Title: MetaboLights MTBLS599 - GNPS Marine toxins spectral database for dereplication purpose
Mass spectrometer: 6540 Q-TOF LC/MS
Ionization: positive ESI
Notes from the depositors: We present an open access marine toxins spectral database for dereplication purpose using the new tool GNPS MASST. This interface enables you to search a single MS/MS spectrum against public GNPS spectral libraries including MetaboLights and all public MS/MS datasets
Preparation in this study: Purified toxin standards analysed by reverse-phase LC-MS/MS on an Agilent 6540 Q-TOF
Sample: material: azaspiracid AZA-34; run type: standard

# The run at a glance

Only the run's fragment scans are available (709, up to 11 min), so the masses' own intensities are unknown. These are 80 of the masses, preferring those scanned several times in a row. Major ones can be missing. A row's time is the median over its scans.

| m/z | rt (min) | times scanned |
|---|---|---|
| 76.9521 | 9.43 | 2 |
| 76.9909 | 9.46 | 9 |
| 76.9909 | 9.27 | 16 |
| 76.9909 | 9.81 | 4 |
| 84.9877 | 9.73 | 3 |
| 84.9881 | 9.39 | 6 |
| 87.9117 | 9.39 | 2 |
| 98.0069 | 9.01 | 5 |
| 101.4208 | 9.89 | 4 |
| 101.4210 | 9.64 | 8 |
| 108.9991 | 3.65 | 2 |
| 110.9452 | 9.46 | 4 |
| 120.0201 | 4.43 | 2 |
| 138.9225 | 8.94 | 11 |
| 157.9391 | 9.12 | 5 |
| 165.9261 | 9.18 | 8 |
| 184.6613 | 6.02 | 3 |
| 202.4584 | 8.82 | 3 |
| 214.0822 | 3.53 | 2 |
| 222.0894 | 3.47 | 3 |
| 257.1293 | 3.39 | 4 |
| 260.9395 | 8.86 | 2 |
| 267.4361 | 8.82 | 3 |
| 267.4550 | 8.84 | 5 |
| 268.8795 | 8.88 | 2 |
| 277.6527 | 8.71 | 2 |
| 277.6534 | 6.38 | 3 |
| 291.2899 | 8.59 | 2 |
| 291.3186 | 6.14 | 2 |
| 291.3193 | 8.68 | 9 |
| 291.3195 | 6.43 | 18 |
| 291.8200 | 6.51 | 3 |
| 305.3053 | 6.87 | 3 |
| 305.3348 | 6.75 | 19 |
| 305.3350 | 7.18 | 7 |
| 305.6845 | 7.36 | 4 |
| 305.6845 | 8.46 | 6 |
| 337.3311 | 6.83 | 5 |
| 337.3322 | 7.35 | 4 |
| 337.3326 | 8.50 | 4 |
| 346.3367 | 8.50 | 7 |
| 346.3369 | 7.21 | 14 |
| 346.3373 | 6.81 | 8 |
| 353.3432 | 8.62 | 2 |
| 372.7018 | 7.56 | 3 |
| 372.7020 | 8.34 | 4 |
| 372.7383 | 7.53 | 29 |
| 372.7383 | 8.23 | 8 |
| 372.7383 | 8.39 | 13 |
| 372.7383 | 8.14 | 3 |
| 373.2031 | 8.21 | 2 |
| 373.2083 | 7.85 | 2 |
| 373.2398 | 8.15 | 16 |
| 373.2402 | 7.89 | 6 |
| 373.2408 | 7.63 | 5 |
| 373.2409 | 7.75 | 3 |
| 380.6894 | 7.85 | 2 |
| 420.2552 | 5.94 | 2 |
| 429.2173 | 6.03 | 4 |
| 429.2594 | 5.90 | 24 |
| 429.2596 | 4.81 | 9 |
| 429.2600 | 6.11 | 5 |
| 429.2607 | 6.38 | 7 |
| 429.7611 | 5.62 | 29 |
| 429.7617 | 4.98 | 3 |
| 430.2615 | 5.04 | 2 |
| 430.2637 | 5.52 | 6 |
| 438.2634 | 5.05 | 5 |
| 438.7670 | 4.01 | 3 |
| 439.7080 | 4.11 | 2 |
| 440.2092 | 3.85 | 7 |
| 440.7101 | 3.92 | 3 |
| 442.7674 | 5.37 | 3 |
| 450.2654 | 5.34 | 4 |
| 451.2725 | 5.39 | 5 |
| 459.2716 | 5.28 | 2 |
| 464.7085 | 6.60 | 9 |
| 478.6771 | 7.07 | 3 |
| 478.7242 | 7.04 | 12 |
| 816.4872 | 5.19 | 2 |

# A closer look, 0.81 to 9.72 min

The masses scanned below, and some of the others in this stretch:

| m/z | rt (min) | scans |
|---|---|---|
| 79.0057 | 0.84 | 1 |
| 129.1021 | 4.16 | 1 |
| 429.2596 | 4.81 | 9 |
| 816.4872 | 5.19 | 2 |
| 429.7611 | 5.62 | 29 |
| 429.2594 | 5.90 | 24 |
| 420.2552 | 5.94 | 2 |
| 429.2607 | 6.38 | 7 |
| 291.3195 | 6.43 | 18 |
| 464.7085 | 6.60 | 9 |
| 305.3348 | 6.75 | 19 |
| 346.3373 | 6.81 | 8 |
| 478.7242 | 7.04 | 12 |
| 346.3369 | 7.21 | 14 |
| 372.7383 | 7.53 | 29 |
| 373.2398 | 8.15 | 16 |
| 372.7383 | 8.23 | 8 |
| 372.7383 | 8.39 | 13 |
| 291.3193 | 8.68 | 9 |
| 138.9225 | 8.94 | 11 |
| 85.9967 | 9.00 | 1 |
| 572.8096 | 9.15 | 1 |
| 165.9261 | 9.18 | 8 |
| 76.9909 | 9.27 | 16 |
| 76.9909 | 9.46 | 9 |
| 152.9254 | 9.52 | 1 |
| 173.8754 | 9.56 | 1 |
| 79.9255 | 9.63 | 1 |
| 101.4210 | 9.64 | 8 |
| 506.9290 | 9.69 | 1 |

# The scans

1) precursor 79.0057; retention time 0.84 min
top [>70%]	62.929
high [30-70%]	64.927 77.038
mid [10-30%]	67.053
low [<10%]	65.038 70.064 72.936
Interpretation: Likely inorganic or metal-containing ion.

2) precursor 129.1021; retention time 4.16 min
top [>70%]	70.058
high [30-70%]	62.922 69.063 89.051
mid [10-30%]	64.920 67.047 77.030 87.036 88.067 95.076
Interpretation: Best ion formula, uncertain: C6H13N2O+. Some main peaks are unassigned, so the spectrum may be mixed.

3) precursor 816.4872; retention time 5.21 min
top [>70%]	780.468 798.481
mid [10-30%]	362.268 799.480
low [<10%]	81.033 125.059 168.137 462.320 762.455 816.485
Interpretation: Tentatively Azaspiracid-34, C=C(CC12CC(C)CC(O1)C1OC3(CC1O2)NCC(C)CC3C)C1OC(O)(C(O)C2CC3OC4(CCC5(CC=CC(CCC(=O)O)O5)O4)C(C)CC3O2)C(C)CC1C (C45H69NO12, [M+H]+).
Structure candidates for C45H69NO12 [M+H]+, most likely first:
- Azaspiracid-34, C=C(CC12CC(C)CC(O1)C1OC3(CC1O2)NCC(C)CC3C)C1OC(O)(C(O)C2CC3OC4(CCC5(CC=CC(CCC(=O)O)O5)O4)C(C)CC3O2)C(C)CC1C, p=0.67
- not listed, p=0.33
Peaks:
- 816.485 C45H70NO12+ (precursor)
- 798.481 C45H68NO11+ loss of H2O
- 780.468 C45H66NO10+ loss of 2 H2O
- 462.320 C27H44NO5+
- 125.059 C7H9O2+
- 81.033 C5H5O+

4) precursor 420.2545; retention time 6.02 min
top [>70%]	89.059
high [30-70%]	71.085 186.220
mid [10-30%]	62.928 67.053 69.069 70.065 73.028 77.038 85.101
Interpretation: Best ion formula, uncertain: C24H38NO3S+. The call may need more than this one scan.
Peaks:
- 85.101 C6H13+
- 77.038 C6H5+
- 73.028 C3H5O2+
- 71.085 C5H11+
- 70.065 C4H8N+
- 69.069 C5H9+
- 67.053 C5H7+

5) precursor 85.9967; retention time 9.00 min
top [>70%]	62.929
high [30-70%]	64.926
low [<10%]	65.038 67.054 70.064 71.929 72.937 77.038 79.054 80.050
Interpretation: Likely inorganic or metal-containing ion.

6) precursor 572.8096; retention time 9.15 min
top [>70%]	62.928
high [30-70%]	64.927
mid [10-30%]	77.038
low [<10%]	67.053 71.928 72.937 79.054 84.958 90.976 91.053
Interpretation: Likely inorganic or metal-containing ion.

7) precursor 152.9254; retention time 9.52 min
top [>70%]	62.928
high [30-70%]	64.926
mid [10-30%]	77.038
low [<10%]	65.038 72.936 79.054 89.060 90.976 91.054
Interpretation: Likely inorganic or metal-containing ion.

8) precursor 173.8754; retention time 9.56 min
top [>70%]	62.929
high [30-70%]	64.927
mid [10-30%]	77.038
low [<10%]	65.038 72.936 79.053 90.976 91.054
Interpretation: Likely inorganic or metal-containing ion.

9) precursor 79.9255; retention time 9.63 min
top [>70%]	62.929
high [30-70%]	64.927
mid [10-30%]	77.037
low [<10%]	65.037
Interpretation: Likely inorganic or metal-containing ion.

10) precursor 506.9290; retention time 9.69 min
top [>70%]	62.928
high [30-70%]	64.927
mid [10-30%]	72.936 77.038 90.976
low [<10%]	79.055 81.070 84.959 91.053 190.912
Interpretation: Likely inorganic or metal-containing ion.

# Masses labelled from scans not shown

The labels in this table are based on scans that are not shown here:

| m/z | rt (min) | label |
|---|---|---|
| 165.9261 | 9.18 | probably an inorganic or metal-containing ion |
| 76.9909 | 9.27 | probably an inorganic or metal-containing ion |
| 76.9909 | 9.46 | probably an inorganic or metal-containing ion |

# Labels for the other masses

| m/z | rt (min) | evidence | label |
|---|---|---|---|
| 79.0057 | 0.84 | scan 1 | probably an inorganic or metal-containing ion |
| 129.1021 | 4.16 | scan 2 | tentatively C6H13N2O+ (the spectrum may be mixed) |
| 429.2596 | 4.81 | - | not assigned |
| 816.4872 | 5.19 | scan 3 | tentatively Azaspiracid-34, C45H69NO12 [M+H]+ |
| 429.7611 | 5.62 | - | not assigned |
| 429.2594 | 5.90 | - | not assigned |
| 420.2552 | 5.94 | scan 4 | tentatively C24H38NO3S+ |
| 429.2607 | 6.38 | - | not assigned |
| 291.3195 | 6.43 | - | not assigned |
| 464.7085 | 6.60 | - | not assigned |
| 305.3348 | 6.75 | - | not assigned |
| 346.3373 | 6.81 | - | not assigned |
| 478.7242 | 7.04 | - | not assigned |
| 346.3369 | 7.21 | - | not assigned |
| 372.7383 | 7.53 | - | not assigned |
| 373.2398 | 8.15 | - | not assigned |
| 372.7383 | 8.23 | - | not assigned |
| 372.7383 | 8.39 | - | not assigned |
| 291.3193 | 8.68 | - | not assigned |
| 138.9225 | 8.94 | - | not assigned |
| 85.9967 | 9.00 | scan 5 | probably an inorganic or metal-containing ion |
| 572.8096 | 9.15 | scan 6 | probably an inorganic or metal-containing ion |
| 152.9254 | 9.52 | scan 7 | probably an inorganic or metal-containing ion |
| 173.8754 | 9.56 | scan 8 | probably an inorganic or metal-containing ion |
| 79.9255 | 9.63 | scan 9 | probably an inorganic or metal-containing ion |
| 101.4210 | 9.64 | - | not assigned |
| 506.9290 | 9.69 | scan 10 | probably an inorganic or metal-containing ion |